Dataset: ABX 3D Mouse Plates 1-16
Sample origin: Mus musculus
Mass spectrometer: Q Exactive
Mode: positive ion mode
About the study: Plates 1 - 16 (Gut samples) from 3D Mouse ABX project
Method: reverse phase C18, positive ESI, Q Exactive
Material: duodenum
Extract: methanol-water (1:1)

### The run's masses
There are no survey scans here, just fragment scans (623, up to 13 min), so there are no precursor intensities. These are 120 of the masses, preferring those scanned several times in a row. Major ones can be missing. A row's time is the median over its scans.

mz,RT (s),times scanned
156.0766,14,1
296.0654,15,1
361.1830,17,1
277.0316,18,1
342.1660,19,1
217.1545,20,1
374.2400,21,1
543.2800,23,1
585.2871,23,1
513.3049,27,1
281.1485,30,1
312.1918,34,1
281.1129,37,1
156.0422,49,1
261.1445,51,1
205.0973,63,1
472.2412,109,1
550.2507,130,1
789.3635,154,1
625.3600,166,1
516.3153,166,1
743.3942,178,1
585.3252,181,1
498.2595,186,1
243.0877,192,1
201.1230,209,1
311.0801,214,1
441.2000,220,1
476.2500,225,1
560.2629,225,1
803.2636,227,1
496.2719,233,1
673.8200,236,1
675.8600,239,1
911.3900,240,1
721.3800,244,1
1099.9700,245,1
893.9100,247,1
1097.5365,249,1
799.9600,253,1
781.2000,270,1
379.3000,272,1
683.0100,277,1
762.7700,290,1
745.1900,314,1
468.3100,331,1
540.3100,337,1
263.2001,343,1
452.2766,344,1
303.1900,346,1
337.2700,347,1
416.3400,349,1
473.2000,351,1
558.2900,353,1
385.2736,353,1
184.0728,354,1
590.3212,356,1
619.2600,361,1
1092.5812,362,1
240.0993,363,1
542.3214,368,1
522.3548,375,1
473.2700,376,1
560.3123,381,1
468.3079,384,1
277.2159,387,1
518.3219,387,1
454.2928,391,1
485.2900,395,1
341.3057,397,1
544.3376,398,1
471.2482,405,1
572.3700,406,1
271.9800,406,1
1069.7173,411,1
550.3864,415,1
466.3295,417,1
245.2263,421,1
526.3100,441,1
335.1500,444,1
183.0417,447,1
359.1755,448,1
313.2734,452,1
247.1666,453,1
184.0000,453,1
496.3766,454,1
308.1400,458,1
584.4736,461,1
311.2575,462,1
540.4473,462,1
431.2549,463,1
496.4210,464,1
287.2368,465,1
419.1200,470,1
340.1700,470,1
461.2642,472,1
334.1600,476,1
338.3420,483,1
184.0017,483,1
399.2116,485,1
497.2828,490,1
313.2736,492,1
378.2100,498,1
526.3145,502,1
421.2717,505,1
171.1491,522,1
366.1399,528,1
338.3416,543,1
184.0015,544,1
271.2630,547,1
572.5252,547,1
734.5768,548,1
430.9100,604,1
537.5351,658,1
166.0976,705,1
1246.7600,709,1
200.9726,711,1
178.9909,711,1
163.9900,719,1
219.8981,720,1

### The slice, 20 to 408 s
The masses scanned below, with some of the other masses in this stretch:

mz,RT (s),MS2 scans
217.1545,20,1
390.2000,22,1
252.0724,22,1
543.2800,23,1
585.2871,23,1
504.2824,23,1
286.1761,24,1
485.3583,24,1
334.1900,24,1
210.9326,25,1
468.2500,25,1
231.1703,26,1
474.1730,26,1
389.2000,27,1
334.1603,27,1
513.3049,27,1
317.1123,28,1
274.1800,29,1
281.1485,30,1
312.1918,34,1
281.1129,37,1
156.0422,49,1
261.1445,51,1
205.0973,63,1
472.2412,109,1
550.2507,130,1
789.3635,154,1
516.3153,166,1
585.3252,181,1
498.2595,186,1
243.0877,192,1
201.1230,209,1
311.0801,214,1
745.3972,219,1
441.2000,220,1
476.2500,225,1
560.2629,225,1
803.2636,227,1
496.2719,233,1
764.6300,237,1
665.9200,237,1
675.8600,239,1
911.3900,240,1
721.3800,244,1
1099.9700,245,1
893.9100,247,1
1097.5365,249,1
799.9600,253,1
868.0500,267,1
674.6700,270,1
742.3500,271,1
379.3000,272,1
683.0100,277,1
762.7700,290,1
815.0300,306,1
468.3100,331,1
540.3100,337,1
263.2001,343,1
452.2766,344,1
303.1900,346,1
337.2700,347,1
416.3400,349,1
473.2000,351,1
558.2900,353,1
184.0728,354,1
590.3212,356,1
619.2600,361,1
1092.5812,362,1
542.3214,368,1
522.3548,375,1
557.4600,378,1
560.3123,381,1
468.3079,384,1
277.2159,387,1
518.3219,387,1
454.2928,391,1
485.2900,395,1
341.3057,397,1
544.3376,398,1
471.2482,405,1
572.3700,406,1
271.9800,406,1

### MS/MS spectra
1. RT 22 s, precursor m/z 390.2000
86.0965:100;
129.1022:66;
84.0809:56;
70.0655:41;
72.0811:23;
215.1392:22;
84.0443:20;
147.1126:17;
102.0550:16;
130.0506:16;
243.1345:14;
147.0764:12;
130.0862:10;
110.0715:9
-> Tentative composition C15H28N5O7+. This scan alone may not settle the call. (p = 0.65)

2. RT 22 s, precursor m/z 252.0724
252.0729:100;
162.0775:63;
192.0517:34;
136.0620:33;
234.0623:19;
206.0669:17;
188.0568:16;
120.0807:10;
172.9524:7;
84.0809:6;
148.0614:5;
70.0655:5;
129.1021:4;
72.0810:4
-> Mass differences fit H2O to 234.0623, CH2O2 to 206.0669, C2H4O2 to 192.0517, CH2O2 + H2O to 188.0568. Fragments: 234.0623 C9H8N5O3+, 192.0517 C7H6N5O2+, 162.0775 C7H8N5+, 136.0620 C5H6N5+. [M+H]+ of C9H9N5O4; best candidate, uncertain: 2-(9H-purin-6-ylamino)butanedioic acid, O=C(O)CC(Nc1ncnc2[nH]cnc12)C(=O)O. (p = 0.68).
Structure candidates for C9H9N5O4 [M+H]+, most likely first: 2-(9H-purin-6-ylamino)butanedioic acid, O=C(O)CC(Nc1ncnc2[nH]cnc12)C(=O)O: 68%; not listed: 32%

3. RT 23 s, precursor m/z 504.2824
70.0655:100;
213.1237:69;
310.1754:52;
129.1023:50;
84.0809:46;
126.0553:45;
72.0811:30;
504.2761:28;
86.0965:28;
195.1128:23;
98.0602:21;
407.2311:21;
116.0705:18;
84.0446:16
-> [M+H]+ of C25H37N5O6; probably O=C(O)C1CCCN1C(=O)C1CCCN1C(=O)C1CCCN1C(=O)C1CCCN1C(=O)C1CCCN1 or a near isomer. (p = 0.75)

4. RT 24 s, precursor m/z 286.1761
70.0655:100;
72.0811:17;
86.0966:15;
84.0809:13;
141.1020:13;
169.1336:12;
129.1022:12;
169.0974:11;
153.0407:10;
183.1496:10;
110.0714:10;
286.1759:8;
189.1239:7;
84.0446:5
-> Tentative composition C13H24N3O4+. May be an in-source fragment. (p = 0.77)

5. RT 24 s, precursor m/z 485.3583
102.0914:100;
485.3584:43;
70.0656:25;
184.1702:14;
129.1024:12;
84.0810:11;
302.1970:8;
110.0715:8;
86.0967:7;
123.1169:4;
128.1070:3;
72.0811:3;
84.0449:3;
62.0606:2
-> Peaks explained: 102.0914 C5H12NO+, 70.0656 C4H8N+. [M+H]+ of C26H48N2O6; a weak lead is CC1(C)CC(OC(=O)CCC(=O)OC2CC(C)(C)N(CCO)C(C)(C)C2)CC(C)(C)N1CCO or something close to it. (p = 0.52).
Structure candidates for C26H48N2O6 [M+H]+, most likely first: CC1(C)CC(OC(=O)CCC(=O)OC2CC(C)(C)N(CCO)C(C)(C)C2)CC(C)(C)N1CCO: 40%; CCON1C(C)(C)CC(OC(=O)CCC(=O)OC2CC(C)(C)N(OCC)C(C)(C)C2)CC1(C)C: 4%; not listed: 56%

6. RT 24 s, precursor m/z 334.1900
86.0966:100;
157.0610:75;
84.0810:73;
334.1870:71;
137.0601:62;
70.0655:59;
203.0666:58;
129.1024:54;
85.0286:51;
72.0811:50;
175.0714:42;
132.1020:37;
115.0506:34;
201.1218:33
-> Small ions: 157.0610 C6H9N2O3+, 129.1024 C6H13N2O+, 86.0966 C5H12N+, 84.0810 C5H10N+, 70.0655 C4H8N+. Often a marker: 86.0966 (leucine or isoleucine immonium), 84.0810 (lysine or pipecolate immonium), 70.0655 (proline immonium); isomers are possible. No confident formula. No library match.

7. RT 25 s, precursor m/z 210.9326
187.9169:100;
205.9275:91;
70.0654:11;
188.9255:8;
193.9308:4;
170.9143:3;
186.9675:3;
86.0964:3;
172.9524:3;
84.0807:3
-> Reads as inorganic or metal-containing ion. (p = 0.80)

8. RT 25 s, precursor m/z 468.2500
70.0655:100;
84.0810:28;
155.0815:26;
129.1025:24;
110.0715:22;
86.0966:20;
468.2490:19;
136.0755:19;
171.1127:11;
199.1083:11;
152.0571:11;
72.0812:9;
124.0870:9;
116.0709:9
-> Small ions: 155.0815 C7H11N2O2+, 129.1025 C6H13N2O+, 110.0715 C5H8N3+, 84.0810 C5H10N+, 70.0655 C4H8N+. Often a marker: 110.0715 (histidine immonium), 84.0810 (lysine or pipecolate immonium), 70.0655 (proline immonium); isomers are possible. Tentative formulas, best first: C26H34N3O5+, score 0.16. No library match.

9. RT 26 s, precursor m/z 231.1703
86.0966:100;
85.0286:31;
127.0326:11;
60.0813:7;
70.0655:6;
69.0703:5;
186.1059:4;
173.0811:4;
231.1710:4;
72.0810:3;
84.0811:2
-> Fragment formulas: 86.0966 C5H12N+, 85.0286 C4H5O2+, 60.0813 C3H10N+. Likely formula C11H22N2O3 ([M+H]+, ion C11H23N2O3+). (p = 0.93). Class: Carboxylic acids and derivatives.
Structure candidates for C11H22N2O3 [M+H]+, most likely first: H-Ile-Val-OH, CCC(C)C(N)C(=O)NC(C(=O)O)C(C)C: 11%; Leucylvaline, CC(C)CC(N)C(=O)NC(C(=O)O)C(C)C: 5%; not listed: 84%

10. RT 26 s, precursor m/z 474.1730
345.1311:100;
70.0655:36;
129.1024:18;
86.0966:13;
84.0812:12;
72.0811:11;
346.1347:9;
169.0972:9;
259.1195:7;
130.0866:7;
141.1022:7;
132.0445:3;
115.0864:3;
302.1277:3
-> Mass differences fit C5H7NO3 to 345.1311. Peaks explained: 345.1311 C15H17N6O4+, 129.1024 C6H13N2O+, 86.0966 C5H12N+, 84.0812 C5H10N+, 72.0811 C4H10N+, 70.0655 C4H8N+. [M+H]+ of C20H23N7O7; best candidate, uncertain: Folinic acid, Nc1nc(=O)c2c([nH]1)NCC(CNc1ccc(C(=O)NC(CCC(=O)O)C(=O)O)cc1)N2C=O. (p = 0.51).
Structure candidates for C20H23N7O7 [M+H]+, most likely first: Folinic acid, Nc1nc(=O)c2c([nH]1)NCC(CNc1ccc(C(=O)NC(CCC(=O)O)C(=O)O)cc1)N2C=O: 51%; 10-Formyltetrahydrofolate, Nc1nc2c(c(=O)[nH]1)NC(CN(C=O)c1ccc(C(=O)NC(CCC(=O)O)C(=O)O)cc1)CN2: 12%; Nc1nc(O)c2c(n1)NC(CNc1ccc(C(=O)NC(CCC(=O)O)C(=O)O)cc1)CN2C=O: 7%; CN1C(=O)c2nc(N)nc(=O)n2CC1CNc1ccc(C(=O)NC(CCC(=O)O)C(=O)O)cc1: 5%; Nc1nc2c(c(=O)[nH]1)NC(CNc1ccc(C(=O)NC(CCC(=O)O)C(=O)O)cc1)CN2C=O: 5%; not listed: 20%

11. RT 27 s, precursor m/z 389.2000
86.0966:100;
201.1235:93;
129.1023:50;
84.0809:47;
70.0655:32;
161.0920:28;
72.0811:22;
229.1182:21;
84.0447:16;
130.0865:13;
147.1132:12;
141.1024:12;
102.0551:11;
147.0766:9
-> Small ions: 161.0920 C6H13N2O3+, 129.1023 C6H13N2O+, 86.0966 C5H12N+, 84.0809 C5H10N+, 70.0655 C4H8N+. Often a marker: 86.0966 (leucine or isoleucine immonium), 84.0809 (lysine or pipecolate immonium), 70.0655 (proline immonium); isomers are possible. No confident formula. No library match.

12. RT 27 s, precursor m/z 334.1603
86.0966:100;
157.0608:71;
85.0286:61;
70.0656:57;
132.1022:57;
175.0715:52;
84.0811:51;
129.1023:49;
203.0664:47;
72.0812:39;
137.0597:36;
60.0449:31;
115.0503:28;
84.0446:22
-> Assigned product ions: 157.0608 C6H9N2O3+, 86.0966 C5H12N+. Likely formula C13H23N3O7 ([M+H]+, ion C13H24N3O7+). (p = 0.93).
Structure candidates for C13H23N3O7 [M+H]+, most likely first: Ser-Asp-Ile, CCC(C)C(NC(=O)C(CC(=O)O)NC(=O)C(N)CO)C(=O)O: 28%; Ser-Asp-Leu, CC(C)CC(NC(=O)C(CC(=O)O)NC(=O)C(N)CO)C(=O)O: 4%; not listed: 68%

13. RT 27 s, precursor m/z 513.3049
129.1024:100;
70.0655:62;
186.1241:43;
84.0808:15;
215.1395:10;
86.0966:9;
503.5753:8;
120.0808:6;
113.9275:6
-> Small ions: 129.1024 C6H13N2O+, 120.0808 C8H10N+, 86.0966 C5H12N+, 84.0808 C5H10N+, 70.0655 C4H8N+. Often a marker: 70.0655 (proline immonium); isomers are possible. No confident formula. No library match.

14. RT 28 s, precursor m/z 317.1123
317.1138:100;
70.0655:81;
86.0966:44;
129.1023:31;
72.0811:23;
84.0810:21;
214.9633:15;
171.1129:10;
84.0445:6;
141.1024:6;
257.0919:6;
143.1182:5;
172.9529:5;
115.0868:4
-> Small ions: 129.1023 C6H13N2O+, 86.0966 C5H12N+, 84.0810 C5H10N+, 72.0811 C4H10N+, 70.0655 C4H8N+. Often a marker: 86.0966 (leucine or isoleucine immonium), 84.0810 (lysine or pipecolate immonium), 70.0655 (proline immonium); isomers are possible. Tentative formulas, best first: C16H17N2O5+, score 0.13. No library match.

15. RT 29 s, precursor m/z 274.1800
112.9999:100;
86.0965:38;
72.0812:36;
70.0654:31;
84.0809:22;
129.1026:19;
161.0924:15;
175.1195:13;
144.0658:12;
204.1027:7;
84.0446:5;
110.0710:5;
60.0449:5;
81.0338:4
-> Small ions: 86.0965 C5H12N+, 84.0809 C5H10N+, 84.0446 C4H6NO+, 72.0812 C4H10N+, 70.0654 C4H8N+. Often a marker: 86.0965 (leucine or isoleucine immonium), 84.0809 (lysine or pipecolate immonium), 70.0654 (proline immonium); isomers are possible. No confident formula. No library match.

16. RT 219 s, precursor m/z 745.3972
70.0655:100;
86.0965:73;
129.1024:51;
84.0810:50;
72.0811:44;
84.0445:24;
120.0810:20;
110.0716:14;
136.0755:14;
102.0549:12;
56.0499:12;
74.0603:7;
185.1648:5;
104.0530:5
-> Small ions: 129.1024 C6H13N2O+, 86.0965 C5H12N+, 84.0810 C5H10N+, 72.0811 C4H10N+, 70.0655 C4H8N+. Often a marker: 86.0965 (leucine or isoleucine immonium), 84.0810 (lysine or pipecolate immonium), 70.0655 (proline immonium); isomers are possible. Tentative formulas, best first: C33H57N6O13+, score 0.11. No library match.

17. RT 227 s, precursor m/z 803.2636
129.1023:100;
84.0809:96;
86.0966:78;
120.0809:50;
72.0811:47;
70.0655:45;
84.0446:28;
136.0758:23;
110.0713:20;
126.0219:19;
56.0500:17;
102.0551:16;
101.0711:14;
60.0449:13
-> Small ions: 129.1023 C6H13N2O+, 120.0809 C8H10N+, 86.0966 C5H12N+, 84.0809 C5H10N+, 72.0811 C4H10N+. Often a marker: 120.0809 (phenylalanine immonium), 86.0966 (leucine or isoleucine immonium), 84.0809 (lysine or pipecolate immonium); isomers are possible. No confident formula. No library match.

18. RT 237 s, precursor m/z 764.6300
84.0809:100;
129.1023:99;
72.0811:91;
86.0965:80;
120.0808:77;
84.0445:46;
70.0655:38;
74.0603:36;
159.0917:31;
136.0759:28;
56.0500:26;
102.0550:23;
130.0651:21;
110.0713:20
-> Small ions: 129.1023 C6H13N2O+, 120.0808 C8H10N+, 86.0965 C5H12N+, 84.0809 C5H10N+, 72.0811 C4H10N+. Often a marker: 120.0808 (phenylalanine immonium), 86.0965 (leucine or isoleucine immonium), 84.0809 (lysine or pipecolate immonium); isomers are possible. No confident formula. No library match.

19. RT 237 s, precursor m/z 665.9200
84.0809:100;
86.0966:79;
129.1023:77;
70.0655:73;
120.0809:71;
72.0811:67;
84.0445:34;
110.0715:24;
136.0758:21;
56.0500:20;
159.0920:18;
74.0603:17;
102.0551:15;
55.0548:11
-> Small ions: 129.1023 C6H13N2O+, 120.0809 C8H10N+, 86.0966 C5H12N+, 84.0809 C5H10N+, 70.0655 C4H8N+. Often a marker: 120.0809 (phenylalanine immonium), 86.0966 (leucine or isoleucine immonium), 84.0809 (lysine or pipecolate immonium); isomers are possible. No confident formula. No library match.

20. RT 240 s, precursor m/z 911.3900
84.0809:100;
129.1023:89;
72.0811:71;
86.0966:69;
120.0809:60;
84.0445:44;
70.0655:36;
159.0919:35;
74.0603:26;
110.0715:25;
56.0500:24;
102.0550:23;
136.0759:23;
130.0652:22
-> Small ions: 129.1023 C6H13N2O+, 120.0809 C8H10N+, 86.0966 C5H12N+, 84.0809 C5H10N+, 72.0811 C4H10N+. Often a marker: 120.0809 (phenylalanine immonium), 86.0966 (leucine or isoleucine immonium), 84.0809 (lysine or pipecolate immonium); isomers are possible. No confident formula. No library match.

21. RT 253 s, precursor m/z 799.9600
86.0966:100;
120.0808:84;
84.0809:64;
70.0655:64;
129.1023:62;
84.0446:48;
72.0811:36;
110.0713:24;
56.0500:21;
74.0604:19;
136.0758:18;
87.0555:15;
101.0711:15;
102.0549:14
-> Small ions: 129.1023 C6H13N2O+, 120.0808 C8H10N+, 86.0966 C5H12N+, 84.0809 C5H10N+, 70.0655 C4H8N+. Often a marker: 120.0808 (phenylalanine immonium), 86.0966 (leucine or isoleucine immonium), 84.0809 (lysine or pipecolate immonium); isomers are possible. No confident formula. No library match.

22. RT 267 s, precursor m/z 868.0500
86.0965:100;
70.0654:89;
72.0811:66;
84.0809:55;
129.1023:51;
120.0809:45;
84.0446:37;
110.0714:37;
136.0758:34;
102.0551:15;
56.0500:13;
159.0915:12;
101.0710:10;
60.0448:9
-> Small ions: 129.1023 C6H13N2O+, 86.0965 C5H12N+, 84.0809 C5H10N+, 72.0811 C4H10N+, 70.0654 C4H8N+. Often a marker: 86.0965 (leucine or isoleucine immonium), 84.0809 (lysine or pipecolate immonium), 70.0654 (proline immonium); isomers are possible. No confident formula. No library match.

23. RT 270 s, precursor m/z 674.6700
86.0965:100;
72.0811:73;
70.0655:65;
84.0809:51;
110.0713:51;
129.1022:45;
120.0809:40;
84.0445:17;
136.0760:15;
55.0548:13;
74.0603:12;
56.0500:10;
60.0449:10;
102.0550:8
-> Small ions: 110.0713 C5H8N3+, 86.0965 C5H12N+, 84.0809 C5H10N+, 72.0811 C4H10N+, 70.0655 C4H8N+. Often a marker: 110.0713 (histidine immonium), 86.0965 (leucine or isoleucine immonium), 84.0809 (lysine or pipecolate immonium); isomers are possible. No confident formula. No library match.

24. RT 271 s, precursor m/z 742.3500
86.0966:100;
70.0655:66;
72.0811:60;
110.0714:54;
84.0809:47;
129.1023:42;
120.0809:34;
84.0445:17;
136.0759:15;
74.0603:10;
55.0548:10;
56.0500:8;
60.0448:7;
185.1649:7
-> Small ions: 110.0714 C5H8N3+, 86.0966 C5H12N+, 84.0809 C5H10N+, 72.0811 C4H10N+, 70.0655 C4H8N+. Often a marker: 110.0714 (histidine immonium), 86.0966 (leucine or isoleucine immonium), 84.0809 (lysine or pipecolate immonium); isomers are possible. No confident formula. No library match.

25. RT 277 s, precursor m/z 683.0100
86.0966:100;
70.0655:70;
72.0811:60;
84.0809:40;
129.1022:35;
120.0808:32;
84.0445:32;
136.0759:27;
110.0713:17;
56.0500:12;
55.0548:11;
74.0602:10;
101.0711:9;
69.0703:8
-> Small ions: 129.1022 C6H13N2O+, 86.0966 C5H12N+, 84.0809 C5H10N+, 72.0811 C4H10N+, 70.0655 C4H8N+. Often a marker: 86.0966 (leucine or isoleucine immonium), 84.0809 (lysine or pipecolate immonium), 70.0655 (proline immonium); isomers are possible. No confident formula. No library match.

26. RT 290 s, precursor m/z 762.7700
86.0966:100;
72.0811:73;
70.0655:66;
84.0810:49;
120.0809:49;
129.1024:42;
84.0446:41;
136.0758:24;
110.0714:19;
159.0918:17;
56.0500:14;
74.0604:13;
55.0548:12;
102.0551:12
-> Small ions: 120.0809 C8H10N+, 86.0966 C5H12N+, 84.0810 C5H10N+, 72.0811 C4H10N+, 70.0655 C4H8N+. Often a marker: 120.0809 (phenylalanine immonium), 86.0966 (leucine or isoleucine immonium), 84.0810 (lysine or pipecolate immonium); isomers are possible. No confident formula. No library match.

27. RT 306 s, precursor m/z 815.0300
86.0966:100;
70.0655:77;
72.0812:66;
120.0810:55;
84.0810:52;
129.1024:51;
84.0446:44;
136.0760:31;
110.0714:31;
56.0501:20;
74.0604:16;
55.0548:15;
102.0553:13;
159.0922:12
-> Small ions: 120.0810 C8H10N+, 86.0966 C5H12N+, 84.0810 C5H10N+, 72.0812 C4H10N+, 70.0655 C4H8N+. Often a marker: 120.0810 (phenylalanine immonium), 86.0966 (leucine or isoleucine immonium), 84.0810 (lysine or pipecolate immonium); isomers are possible. No confident formula. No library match.

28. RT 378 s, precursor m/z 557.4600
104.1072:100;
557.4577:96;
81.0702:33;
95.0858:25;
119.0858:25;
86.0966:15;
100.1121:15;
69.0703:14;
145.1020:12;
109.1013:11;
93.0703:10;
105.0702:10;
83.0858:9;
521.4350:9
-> Small ions: 119.0858 C9H11+, 104.1072 C5H14NO+, 95.0858 C7H11+, 86.0966 C5H12N+, 81.0702 C6H9+. Often a marker: 104.1072 (choline); isomers are possible. No confident formula. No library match.

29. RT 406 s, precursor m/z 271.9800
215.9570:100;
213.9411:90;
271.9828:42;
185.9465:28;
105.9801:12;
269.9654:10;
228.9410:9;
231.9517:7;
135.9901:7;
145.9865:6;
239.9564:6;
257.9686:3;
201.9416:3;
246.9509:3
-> Reads as inorganic or metal-containing ion. (p = 0.80)

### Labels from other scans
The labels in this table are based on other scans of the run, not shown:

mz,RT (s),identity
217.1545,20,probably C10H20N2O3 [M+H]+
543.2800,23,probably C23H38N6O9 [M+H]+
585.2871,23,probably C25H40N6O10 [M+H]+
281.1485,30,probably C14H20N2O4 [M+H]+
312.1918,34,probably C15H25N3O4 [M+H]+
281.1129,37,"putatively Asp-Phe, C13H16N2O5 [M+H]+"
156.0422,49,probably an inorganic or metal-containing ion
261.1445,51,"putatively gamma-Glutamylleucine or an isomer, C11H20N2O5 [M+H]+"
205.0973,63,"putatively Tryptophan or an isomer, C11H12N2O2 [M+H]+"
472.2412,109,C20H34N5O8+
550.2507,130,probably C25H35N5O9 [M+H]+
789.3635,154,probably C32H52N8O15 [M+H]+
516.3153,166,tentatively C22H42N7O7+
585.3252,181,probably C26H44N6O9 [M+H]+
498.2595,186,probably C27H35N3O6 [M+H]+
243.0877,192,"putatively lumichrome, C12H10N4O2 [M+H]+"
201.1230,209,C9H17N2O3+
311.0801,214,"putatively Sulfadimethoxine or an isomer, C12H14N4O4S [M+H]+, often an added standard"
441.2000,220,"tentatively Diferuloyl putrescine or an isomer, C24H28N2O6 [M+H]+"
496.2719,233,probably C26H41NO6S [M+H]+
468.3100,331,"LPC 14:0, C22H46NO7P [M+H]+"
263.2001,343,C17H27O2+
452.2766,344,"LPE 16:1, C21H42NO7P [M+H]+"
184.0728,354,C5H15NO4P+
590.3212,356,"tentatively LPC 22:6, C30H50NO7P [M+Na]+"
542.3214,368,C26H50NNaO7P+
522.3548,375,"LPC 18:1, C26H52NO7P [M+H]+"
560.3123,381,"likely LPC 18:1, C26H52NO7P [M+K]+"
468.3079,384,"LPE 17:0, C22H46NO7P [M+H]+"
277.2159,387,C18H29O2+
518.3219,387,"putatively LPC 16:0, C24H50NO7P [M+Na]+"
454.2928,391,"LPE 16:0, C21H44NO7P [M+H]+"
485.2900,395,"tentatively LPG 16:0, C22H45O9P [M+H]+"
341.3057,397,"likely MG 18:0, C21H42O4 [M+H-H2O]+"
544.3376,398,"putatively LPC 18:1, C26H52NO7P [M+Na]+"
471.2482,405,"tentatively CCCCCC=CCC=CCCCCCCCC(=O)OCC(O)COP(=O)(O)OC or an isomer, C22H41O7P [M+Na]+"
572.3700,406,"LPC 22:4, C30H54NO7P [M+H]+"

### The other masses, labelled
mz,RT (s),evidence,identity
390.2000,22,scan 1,tentatively C15H28N5O7+
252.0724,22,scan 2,"tentatively 2-(9H-purin-6-ylamino)butanedioic acid, C9H9N5O4 [M+H]+"
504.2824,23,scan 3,"likely O=C(O)C1CCCN1C(=O)C1CCCN1C(=O)C1CCCN1C(=O)C1CCCN1C(=O)C1CCCN1 or an isomer, C25H37N5O6 [M+H]+"
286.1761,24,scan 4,tentatively C13H24N3O4+
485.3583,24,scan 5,"tentatively CC1(C)CC(OC(=O)CCC(=O)OC2CC(C)(C)N(CCO)C(C)(C)C2)CC(C)(C)N1CCO or an isomer, C26H48N2O6 [M+H]+, usually a lab contaminant"
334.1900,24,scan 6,not assigned
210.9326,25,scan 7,probably an inorganic or metal-containing ion
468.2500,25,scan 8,not assigned
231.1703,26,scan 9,probably C11H22N2O3 [M+H]+
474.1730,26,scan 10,"tentatively Folinic acid, C20H23N7O7 [M+H]+"
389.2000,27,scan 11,not assigned
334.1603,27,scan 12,probably C13H23N3O7 [M+H]+
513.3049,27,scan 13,not assigned
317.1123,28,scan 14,not assigned
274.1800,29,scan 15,not assigned
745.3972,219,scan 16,not assigned
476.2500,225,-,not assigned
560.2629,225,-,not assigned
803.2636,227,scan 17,not assigned
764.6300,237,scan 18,not assigned
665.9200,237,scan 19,not assigned
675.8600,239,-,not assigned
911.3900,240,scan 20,not assigned
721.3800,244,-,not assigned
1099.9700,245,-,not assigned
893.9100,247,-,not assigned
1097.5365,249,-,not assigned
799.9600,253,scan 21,not assigned
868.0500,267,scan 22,not assigned
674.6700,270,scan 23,not assigned
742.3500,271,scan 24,not assigned
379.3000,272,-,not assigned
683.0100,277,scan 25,not assigned
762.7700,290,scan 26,not assigned
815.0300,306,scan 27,not assigned
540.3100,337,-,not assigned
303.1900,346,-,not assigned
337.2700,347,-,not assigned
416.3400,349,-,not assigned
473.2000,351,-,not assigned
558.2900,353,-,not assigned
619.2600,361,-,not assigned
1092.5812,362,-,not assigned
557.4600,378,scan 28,not assigned
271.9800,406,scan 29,probably an inorganic or metal-containing ion